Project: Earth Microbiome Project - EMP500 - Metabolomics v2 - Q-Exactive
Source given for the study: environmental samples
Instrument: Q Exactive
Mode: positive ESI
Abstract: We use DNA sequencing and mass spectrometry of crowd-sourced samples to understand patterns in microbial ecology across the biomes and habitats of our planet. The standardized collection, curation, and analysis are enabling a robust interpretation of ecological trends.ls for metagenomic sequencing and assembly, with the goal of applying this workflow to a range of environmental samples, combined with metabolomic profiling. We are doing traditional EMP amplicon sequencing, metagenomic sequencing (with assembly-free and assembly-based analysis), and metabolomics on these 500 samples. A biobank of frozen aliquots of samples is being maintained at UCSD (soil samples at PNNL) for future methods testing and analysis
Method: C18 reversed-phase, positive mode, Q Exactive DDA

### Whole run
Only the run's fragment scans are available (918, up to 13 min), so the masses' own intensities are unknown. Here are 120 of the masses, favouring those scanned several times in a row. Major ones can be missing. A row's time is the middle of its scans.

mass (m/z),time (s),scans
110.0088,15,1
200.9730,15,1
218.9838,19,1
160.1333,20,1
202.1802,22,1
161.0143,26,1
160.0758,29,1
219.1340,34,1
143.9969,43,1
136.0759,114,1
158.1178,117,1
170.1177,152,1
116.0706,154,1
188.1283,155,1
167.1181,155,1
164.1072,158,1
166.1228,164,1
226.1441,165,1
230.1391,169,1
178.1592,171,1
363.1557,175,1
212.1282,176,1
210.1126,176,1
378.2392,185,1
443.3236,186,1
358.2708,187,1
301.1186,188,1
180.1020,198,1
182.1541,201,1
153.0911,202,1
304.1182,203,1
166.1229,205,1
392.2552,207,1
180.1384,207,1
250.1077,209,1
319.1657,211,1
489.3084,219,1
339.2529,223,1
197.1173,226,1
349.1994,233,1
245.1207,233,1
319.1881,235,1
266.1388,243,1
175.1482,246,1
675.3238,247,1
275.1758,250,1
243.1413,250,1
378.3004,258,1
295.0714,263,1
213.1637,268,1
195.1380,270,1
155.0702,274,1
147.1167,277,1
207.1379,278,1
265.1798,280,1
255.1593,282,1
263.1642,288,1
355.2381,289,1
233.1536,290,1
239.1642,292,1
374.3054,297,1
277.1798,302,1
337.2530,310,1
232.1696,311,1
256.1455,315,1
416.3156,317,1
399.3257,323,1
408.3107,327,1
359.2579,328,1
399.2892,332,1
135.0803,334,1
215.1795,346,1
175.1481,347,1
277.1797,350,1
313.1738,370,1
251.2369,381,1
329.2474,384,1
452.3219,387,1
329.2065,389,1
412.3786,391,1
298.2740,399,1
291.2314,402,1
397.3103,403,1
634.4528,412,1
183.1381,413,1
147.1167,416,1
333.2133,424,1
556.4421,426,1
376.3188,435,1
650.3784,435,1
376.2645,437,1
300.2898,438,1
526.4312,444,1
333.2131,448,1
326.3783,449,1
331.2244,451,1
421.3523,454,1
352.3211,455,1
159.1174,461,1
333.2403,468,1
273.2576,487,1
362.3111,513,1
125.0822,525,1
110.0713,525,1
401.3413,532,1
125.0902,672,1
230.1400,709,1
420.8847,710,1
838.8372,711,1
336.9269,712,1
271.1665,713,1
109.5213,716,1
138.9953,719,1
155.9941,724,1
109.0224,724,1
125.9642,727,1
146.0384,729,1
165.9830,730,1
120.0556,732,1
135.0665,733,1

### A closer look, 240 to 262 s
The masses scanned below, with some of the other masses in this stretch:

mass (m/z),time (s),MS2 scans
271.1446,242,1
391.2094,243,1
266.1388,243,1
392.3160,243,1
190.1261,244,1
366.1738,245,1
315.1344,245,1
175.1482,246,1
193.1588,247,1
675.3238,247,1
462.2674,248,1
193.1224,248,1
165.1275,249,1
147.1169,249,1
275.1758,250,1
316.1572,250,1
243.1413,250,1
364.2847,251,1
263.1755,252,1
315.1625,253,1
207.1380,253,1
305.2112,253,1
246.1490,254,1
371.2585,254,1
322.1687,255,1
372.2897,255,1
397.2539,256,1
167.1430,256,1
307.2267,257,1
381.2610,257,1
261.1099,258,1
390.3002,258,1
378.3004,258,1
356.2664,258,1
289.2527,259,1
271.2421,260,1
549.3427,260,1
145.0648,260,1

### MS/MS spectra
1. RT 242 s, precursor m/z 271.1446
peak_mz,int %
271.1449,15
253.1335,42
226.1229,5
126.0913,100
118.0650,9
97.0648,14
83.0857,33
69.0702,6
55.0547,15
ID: Ion C16H19N2O2+, likely [M+H]+ of C16H18N2O2; structure open.
Annotated peaks: 271.1449 C16H19N2O2+ precursor; 253.1335 C16H17N2O+; 226.1229 C15H16NO+; 126.0913 C7H12NO+; 118.0650 C8H8N+; 97.0648 C6H9O+; 83.0857 C6H11+; 69.0702 C5H9+; 55.0547 C4H7+

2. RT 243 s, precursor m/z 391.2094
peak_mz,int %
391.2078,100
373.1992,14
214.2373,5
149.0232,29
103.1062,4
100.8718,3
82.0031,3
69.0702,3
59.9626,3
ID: Ion C20H32NaO6+, likely [M+Na]+ of C20H32O6; structure open.
Annotated peaks: 391.2078 C20H32NaO6+ precursor; 373.1992 C20H30NaO5+; 149.0232 C8H5O3+; 69.0702 C5H9+

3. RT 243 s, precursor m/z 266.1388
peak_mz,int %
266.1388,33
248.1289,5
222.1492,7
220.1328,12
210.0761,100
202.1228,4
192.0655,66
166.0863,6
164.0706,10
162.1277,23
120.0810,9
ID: Composition C14H20NO4+; not identified further.
Annotated peaks: 266.1388 C14H20NO4+ precursor; 248.1289 C14H18NO3+; 222.1492 C13H20NO2+; 220.1328 C13H18NO2+; 210.0761 C10H12NO4+; 202.1228 C13H16NO+; 192.0655 C10H10NO3+; 166.0863 C9H12NO2+; 164.0706 C9H10NO2+; 162.1277 C11H16N+; 120.0810 C8H10N+

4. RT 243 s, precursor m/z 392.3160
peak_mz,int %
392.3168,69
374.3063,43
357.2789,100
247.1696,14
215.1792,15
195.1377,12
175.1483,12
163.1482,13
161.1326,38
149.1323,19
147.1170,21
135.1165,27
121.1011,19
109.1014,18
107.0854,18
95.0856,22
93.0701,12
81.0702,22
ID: [M+H]+ of C24H41NO3; a weak lead is CC(CCC(=O)O)C1CCC2C3C(O)CC4CC(N)CCC4(C)C3CCC12C or something close to it. Class: Steroids and steroid derivatives.
Possible structures for C24H41NO3 [M+H]+ (probability): CC(CCC(=O)O)C1CCC2C3C(O)CC4CC(N)CCC4(C)C3CCC12C 0.12; CC(CCC(=O)O)C1CCC2C3CCC4CC(N)CCC4(C)C3CC(O)C12C 0.08; something else 0.80
Annotated peaks: 392.3168 C24H42NO3+ precursor; 374.3063 C24H40NO2+; 357.2789 C24H37O2+; 247.1696 C16H23O2+; 215.1792 C16H23+; 195.1377 C12H19O2+; 175.1483 C13H19+; 163.1482 C12H19+; 161.1326 C12H17+; 149.1323 C11H17+; 147.1170 C11H15+; 135.1165 C10H15+; 121.1011 C9H13+; 109.1014 C8H13+; 107.0854 C8H11+; 95.0856 C7H11+; 93.0701 C7H9+; 81.0702 C6H9+

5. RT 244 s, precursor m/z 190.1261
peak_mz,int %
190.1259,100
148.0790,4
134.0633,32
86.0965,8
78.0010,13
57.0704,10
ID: Ion C9H20NOS+, likely [M+H]+ of C9H19NOS; structure open.
Annotated peaks: 190.1259 C9H20NOS+ precursor; 148.0790 C6H14NOS+; 134.0633 C5H12NOS+; 86.0965 C5H12N+; 78.0010 CH4NOS+; 57.0704 C4H9+

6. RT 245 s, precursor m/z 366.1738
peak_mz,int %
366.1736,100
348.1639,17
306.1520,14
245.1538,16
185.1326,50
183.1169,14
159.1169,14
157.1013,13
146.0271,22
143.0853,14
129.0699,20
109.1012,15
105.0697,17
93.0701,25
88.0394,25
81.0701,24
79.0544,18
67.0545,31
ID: Ion C19H28NO4S+, likely [M+H]+ of C19H27NO4S; structure open.
Possible structures for C19H27NO4S [M+H]+ (probability): CC12CCC3C4CCC(=O)C=C4CCC3C13CC3CC2OS(N)(=O)=O 0.05; CC12CCC3C4CCC(=O)C=C4CCC3C13CC3CC2NS(=O)(=O)O 0.04; C=C1CC(NS(=O)(=O)O)C2(C)CCC3C4CCC(=O)C=C4CCC3C12 0.03; something else 0.88
Annotated peaks: 366.1736 C19H28NO4S+ precursor; 348.1639 C19H26NO3S+; 306.1520 C17H24NO2S+; 245.1538 C16H21O2+; 185.1326 C14H17+; 183.1169 C14H15+; 159.1169 C12H15+; 157.1013 C12H13+; 146.0271 C5H8NO2S+; 143.0853 C11H11+; 129.0699 C10H9+; 109.1012 C8H13+; 105.0697 C8H9+; 93.0701 C7H9+; 88.0394 C3H6NO2+; 81.0701 C6H9+; 79.0544 C6H7+; 67.0545 C5H7+

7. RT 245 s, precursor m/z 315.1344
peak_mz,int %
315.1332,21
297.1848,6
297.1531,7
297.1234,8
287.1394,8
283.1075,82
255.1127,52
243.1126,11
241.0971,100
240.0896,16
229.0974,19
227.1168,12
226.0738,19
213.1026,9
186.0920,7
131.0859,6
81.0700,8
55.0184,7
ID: Ion C17H19N2O4+, likely [M+H]+ of C17H18N2O4; structure open.
Annotated peaks: 315.1332 C17H19N2O4+ precursor; 297.1234 C17H17N2O3+; 287.1394 C16H19N2O3+; 283.1075 C16H15N2O3+; 255.1127 C15H15N2O2+; 243.1126 C14H15N2O2+; 241.0971 C14H13N2O2+; 240.0896 C14H12N2O2+•; 229.0974 C13H13N2O2+; 226.0738 C13H10N2O2+•; 213.1026 C13H13N2O+; 186.0920 C12H12NO+; 131.0859 C10H11+; 81.0700 C6H9+; 55.0184 C3H3O+

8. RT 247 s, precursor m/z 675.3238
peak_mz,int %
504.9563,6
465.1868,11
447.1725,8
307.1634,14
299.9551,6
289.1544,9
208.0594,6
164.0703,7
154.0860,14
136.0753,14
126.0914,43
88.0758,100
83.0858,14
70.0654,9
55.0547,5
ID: Low-mass fragments fit 154.0860 C8H12NO2+, 136.0753 C8H10NO+, 126.0914 C7H12NO+, 88.0758 C4H10NO+, 83.0858 C6H11+, 70.0654 C4H8N+, 55.0547 C4H7+. Candidate ion formulas, none certain: C33H47N4O11+, score 0.09. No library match.

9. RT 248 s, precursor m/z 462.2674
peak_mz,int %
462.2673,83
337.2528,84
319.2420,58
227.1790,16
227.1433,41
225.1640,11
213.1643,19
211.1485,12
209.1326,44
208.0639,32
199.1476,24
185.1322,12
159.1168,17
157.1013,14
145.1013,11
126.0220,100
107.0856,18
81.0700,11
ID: Tentative composition C26H40NO4S+.
Annotated peaks: 462.2673 C26H40NO4S+ precursor; 337.2528 C24H33O+; 319.2420 C24H31+; 227.1790 C17H23+; 227.1433 C16H19O+; 225.1640 C17H21+; 213.1643 C16H21+; 211.1485 C16H19+; 209.1326 C16H17+; 208.0639 C7H14NO4S+; 199.1476 C15H19+; 185.1322 C14H17+; 159.1168 C12H15+; 157.1013 C12H13+; 145.1013 C11H13+; 126.0220 C2H8NO3S+; 107.0856 C8H11+; 81.0700 C6H9+

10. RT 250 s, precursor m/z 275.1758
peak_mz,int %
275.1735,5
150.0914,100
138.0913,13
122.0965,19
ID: Composition C16H23N2O2+; not identified further.
Annotated peaks: 275.1735 C16H23N2O2+ precursor; 150.0914 C9H12NO+; 138.0913 C8H12NO+; 122.0965 C8H12N+

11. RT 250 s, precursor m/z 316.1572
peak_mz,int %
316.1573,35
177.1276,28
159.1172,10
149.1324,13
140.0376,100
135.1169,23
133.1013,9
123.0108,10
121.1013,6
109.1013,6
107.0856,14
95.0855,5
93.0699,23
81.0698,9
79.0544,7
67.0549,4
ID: Tentative composition C15H26NO4S+.
Annotated peaks: 316.1573 C15H26NO4S+ precursor; 177.1276 C12H17O+; 159.1172 C12H15+; 149.1324 C11H17+; 140.0376 C3H10NO3S+; 135.1169 C10H15+; 133.1013 C10H13+; 123.0108 C3H7O3S+; 121.1013 C9H13+; 109.1013 C8H13+; 107.0856 C8H11+; 95.0855 C7H11+; 93.0699 C7H9+; 81.0698 C6H9+; 79.0544 C6H7+; 67.0549 C5H7+

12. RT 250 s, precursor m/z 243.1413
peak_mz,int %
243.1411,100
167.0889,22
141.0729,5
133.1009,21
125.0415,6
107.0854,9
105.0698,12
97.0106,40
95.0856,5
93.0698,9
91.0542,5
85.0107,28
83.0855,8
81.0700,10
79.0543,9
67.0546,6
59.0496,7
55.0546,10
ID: Tentative composition C13H23O2S+.
Annotated peaks: 243.1411 C13H23O2S+ precursor; 167.0889 C10H15S+; 141.0729 C8H13S+; 133.1009 C10H13+; 125.0415 C7H9S+; 107.0854 C8H11+; 105.0698 C8H9+; 97.0106 C5H5S+; 95.0856 C7H11+; 93.0698 C7H9+; 91.0542 C7H7+; 85.0107 C4H5S+; 83.0855 C6H11+; 81.0700 C6H9+; 79.0543 C6H7+; 67.0546 C5H7+; 59.0496 C3H7O+; 55.0546 C4H7+

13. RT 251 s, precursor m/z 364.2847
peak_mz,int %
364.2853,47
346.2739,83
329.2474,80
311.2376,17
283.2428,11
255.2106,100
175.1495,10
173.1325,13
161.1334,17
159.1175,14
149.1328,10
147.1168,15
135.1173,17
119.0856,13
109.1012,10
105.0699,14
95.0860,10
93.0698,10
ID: Composition C22H38NO3+; not identified further. Class: Steroids and steroid derivatives.
Annotated peaks: 364.2853 C22H38NO3+ precursor; 346.2739 C22H36NO2+; 329.2474 C22H33O2+; 311.2376 C22H31O+; 283.2428 C21H31+; 255.2106 C19H27+; 173.1325 C13H17+; 161.1334 C12H17+; 159.1175 C12H15+; 149.1328 C11H17+; 147.1168 C11H15+; 135.1173 C10H15+; 119.0856 C9H11+; 109.1012 C8H13+; 105.0699 C8H9+; 95.0860 C7H11+; 93.0698 C7H9+

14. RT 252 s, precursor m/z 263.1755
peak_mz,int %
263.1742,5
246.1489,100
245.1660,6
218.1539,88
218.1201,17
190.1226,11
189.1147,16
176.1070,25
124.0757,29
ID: Composition C15H23N2O2+; not identified further.
Annotated peaks: 263.1742 C15H23N2O2+ precursor; 246.1489 C15H20NO2+; 218.1539 C14H20NO+; 190.1226 C12H16NO+; 189.1147 C12H15NO+•; 176.1070 C11H14NO+; 124.0757 C7H10NO+

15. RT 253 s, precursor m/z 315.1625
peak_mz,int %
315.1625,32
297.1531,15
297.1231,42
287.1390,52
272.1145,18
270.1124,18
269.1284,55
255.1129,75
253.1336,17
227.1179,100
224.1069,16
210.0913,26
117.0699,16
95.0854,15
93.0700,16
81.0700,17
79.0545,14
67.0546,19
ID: Losses from the precursor: H2O to 297.1531. Low-mass fragments fit 117.0699 C9H9+, 95.0854 C7H11+, 93.0700 C7H9+, 81.0700 C6H9+, 79.0545 C6H7+, 67.0546 C5H7+. Formula: undetermined. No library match.

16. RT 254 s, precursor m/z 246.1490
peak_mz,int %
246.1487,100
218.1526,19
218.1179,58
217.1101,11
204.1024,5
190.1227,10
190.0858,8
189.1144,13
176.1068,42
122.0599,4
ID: Composition C15H20NO2+; not identified further.
Possible structures for C15H19NO2 [M+H]+ (probability): 7-ethyl-4-hydroxy-3,3-dimethyl-5-prop-2-enyl-1H-indol-2-one, C=CCc1cc(CC)c2c(c1O)C(C)(C)C(=O)N2 0.10; something else 0.90
Annotated peaks: 246.1487 C15H20NO2+ precursor; 218.1179 C13H16NO2+; 217.1101 C13H15NO2+•; 204.1024 C12H14NO2+; 190.1227 C12H16NO+; 190.0858 C11H12NO2+; 189.1144 C12H15NO+•; 176.1068 C11H14NO+; 122.0599 C7H8NO+

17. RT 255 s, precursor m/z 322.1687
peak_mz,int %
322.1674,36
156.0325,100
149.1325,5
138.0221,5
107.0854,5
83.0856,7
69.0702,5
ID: Level 4: C14H27NO5S | [M+H]+.
Annotated peaks: 322.1674 C14H28NO5S+ precursor; 156.0325 C3H10NO4S+; 149.1325 C11H17+; 138.0221 C3H8NO3S+; 107.0854 C8H11+; 83.0856 C6H11+; 69.0702 C5H9+

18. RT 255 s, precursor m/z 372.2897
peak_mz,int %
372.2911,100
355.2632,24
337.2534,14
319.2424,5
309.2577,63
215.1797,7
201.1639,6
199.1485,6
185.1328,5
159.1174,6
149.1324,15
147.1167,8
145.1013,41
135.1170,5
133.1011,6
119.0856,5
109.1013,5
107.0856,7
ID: Composition C24H38NO2+; not identified further. Class: Steroids and steroid derivatives.
Annotated peaks: 372.2911 C24H38NO2+ precursor; 355.2632 C24H35O2+; 337.2534 C24H33O+; 319.2424 C24H31+; 309.2577 C23H33+; 215.1797 C16H23+; 201.1639 C15H21+; 199.1485 C15H19+; 185.1328 C14H17+; 159.1174 C12H15+; 149.1324 C11H17+; 147.1167 C11H15+; 145.1013 C11H13+; 135.1170 C10H15+; 133.1011 C10H13+; 119.0856 C9H11+; 109.1013 C8H13+; 107.0856 C8H11+

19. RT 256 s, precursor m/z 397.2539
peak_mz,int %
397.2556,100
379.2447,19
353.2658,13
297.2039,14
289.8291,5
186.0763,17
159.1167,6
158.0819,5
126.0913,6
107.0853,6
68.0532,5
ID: Low-mass fragments fit 159.1167 C12H15+, 126.0913 C7H12NO+, 107.0853 C8H11+. Formula: undetermined. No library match.

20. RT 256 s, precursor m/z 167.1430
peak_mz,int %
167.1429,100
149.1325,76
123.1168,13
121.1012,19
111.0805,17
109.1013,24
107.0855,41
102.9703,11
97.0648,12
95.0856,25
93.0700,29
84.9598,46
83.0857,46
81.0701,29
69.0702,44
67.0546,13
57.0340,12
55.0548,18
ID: Composition C11H19O+; not identified further.
Annotated peaks: 167.1429 C11H19O+ precursor; 149.1325 C11H17+; 123.1168 C9H15+; 121.1012 C9H13+; 111.0805 C7H11O+; 109.1013 C8H13+; 107.0855 C8H11+; 97.0648 C6H9O+; 95.0856 C7H11+; 93.0700 C7H9+; 83.0857 C6H11+; 81.0701 C6H9+; 69.0702 C5H9+; 67.0546 C5H7+; 57.0340 C3H5O+; 55.0548 C4H7+

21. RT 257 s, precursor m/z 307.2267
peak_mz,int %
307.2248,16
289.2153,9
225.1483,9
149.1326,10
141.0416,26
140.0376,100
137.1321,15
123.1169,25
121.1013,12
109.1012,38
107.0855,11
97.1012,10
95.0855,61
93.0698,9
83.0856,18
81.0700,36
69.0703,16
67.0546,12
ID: Composition C19H31O3+; not identified further.
Annotated peaks: 307.2248 C19H31O3+ precursor; 225.1483 C13H21O3+; 149.1326 C11H17+; 137.1321 C10H17+; 123.1169 C9H15+; 121.1013 C9H13+; 109.1012 C8H13+; 107.0855 C8H11+; 97.1012 C7H13+; 95.0855 C7H11+; 93.0698 C7H9+; 83.0856 C6H11+; 81.0700 C6H9+; 69.0703 C5H9+; 67.0546 C5H7+

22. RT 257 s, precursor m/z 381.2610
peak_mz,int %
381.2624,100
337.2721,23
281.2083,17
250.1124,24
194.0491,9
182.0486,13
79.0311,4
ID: Composition C20H38NaO5+; not identified further. This ion alone may not settle the call.

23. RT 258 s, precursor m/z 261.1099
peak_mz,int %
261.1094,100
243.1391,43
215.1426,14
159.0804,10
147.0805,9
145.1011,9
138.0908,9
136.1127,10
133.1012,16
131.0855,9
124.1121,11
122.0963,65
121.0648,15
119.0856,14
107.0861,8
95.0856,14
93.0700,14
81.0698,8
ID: Composition C13H18NaO4+; not identified further. This ion alone may not settle the call.

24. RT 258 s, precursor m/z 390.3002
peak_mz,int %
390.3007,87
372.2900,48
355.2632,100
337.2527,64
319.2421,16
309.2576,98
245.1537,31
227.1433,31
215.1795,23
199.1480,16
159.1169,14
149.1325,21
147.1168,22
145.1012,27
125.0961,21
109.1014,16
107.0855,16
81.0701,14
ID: Composition C24H40NO3+; not identified further. Class: Steroids and steroid derivatives.
Annotated peaks: 390.3007 C24H40NO3+ precursor; 372.2900 C24H38NO2+; 355.2632 C24H35O2+; 337.2527 C24H33O+; 319.2421 C24H31+; 309.2576 C23H33+; 245.1537 C16H21O2+; 215.1795 C16H23+; 199.1480 C15H19+; 159.1169 C12H15+; 149.1325 C11H17+; 147.1168 C11H15+; 145.1012 C11H13+; 125.0961 C8H13O+; 109.1014 C8H13+; 107.0855 C8H11+; 81.0701 C6H9+

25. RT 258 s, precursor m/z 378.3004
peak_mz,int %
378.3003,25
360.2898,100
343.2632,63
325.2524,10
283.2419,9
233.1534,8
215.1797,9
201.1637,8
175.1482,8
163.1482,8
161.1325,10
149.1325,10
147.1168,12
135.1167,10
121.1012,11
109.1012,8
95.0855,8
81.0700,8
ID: Level 3: related to the [M+H]+ ion of a known compound, CC(CCC(=O)O)C1CCC2C3C(O)CC4CC(NN)CCC4(C)C3CCC12C, with -CH3N (-29.0265 Da). 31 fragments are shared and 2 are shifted. So [M+H]+ of C23H39NO3. Treat the relationship as a lead only.
Annotated peaks: 378.3003 C23H40NO3+ precursor; 360.2898 C23H38NO2+; 343.2632 C23H35O2+; 215.1797 C16H23+; 201.1637 C15H21+; 175.1482 C13H19+; 163.1482 C12H19+; 161.1325 C12H17+; 149.1325 C11H17+; 147.1168 C11H15+; 135.1167 C10H15+; 121.1012 C9H13+; 109.1012 C8H13+; 95.0855 C7H11+; 81.0700 C6H9+

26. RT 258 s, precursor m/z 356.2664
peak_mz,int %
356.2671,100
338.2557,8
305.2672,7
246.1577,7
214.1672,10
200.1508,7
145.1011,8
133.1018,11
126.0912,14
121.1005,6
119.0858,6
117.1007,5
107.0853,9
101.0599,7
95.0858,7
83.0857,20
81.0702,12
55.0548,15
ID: Ion C24H35O2+, likely [M+H-2H2O]+ of C24H38O4; structure open. Class: Steroids and steroid derivatives. What was isolated is the M+1 isotope of that ion.

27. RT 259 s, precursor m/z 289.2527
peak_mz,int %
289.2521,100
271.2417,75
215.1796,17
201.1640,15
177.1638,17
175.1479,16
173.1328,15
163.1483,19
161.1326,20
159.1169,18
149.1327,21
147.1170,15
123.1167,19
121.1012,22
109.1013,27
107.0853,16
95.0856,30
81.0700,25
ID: Composition C20H33O+; not identified further.
Annotated peaks: 289.2521 C20H33O+ precursor; 271.2417 C20H31+; 215.1796 C16H23+; 201.1640 C15H21+; 177.1638 C13H21+; 175.1479 C13H19+; 173.1328 C13H17+; 163.1483 C12H19+; 161.1326 C12H17+; 159.1169 C12H15+; 149.1327 C11H17+; 147.1170 C11H15+; 123.1167 C9H15+; 121.1012 C9H13+; 109.1013 C8H13+; 107.0853 C8H11+; 95.0856 C7H11+; 81.0700 C6H9+

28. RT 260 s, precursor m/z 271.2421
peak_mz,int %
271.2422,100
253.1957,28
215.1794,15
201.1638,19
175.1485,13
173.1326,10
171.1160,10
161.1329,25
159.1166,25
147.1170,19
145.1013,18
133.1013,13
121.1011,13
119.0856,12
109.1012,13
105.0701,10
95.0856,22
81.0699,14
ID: Composition C20H31+; not identified further.
Annotated peaks: 271.2422 C20H31+ precursor; 215.1794 C16H23+; 201.1638 C15H21+; 175.1485 C13H19+; 173.1326 C13H17+; 171.1160 C13H15+; 161.1329 C12H17+; 159.1166 C12H15+; 147.1170 C11H15+; 145.1013 C11H13+; 133.1013 C10H13+; 121.1011 C9H13+; 119.0856 C9H11+; 109.1012 C8H13+; 105.0701 C8H9+; 95.0856 C7H11+; 81.0699 C6H9+

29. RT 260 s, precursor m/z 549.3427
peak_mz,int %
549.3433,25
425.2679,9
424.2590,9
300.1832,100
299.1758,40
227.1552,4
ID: Tentative composition C32H45N4O4+. Class: Tetrapyrroles and derivatives. A better scan would help confirm this.
Annotated peaks: 549.3433 C32H45N4O4+ precursor; 425.2679 C27H37O4+; 424.2590 C25H34N3O3+; 300.1832 C18H24N2O2+•; 299.1758 C18H23N2O2+; 227.1552 C15H19N2+

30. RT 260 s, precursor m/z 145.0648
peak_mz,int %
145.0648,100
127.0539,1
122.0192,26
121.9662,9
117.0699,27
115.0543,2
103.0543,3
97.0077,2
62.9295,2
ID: Composition C10H9O+; not identified further. A better scan would help confirm this.

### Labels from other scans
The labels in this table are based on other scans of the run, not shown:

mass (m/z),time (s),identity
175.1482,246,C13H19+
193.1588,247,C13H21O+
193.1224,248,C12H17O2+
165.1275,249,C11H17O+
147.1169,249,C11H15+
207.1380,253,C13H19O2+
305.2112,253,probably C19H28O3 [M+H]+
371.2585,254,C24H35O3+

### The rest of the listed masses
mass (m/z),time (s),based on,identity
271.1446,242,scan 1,probably C16H18N2O2 [M+H]+
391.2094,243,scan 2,probably C20H32O6 [M+Na]+
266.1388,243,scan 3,C14H20NO4+
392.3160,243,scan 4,"tentatively CC(CCC(=O)O)C1CCC2C3C(O)CC4CC(N)CCC4(C)C3CCC12C or an isomer, C24H41NO3 [M+H]+"
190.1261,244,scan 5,probably C9H19NOS [M+H]+
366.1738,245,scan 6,probably C19H27NO4S [M+H]+
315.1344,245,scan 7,probably C17H18N2O4 [M+H]+
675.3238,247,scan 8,unlabelled
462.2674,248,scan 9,tentatively C26H40NO4S+
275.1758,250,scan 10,C16H23N2O2+
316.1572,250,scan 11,tentatively C15H26NO4S+
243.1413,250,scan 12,tentatively C13H23O2S+
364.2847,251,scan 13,C22H38NO3+
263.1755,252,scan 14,C15H23N2O2+
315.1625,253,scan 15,unlabelled
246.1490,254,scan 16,C15H20NO2+
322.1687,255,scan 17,probably C14H27NO5S [M+H]+
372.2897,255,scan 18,C24H38NO2+
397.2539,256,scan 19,unlabelled
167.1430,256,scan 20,C11H19O+
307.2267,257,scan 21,C19H31O3+
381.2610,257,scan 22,probably C20H38NaO5+
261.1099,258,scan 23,probably C13H18NaO4+
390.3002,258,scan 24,C24H40NO3+
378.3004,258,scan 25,probably C23H39NO3 [M+H]+
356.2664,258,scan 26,perhaps an isotope peak of C24H35O2+
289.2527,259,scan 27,C20H33O+
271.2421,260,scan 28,C20H31+
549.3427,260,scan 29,tentatively C32H45N4O4+
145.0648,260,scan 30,probably C10H9O+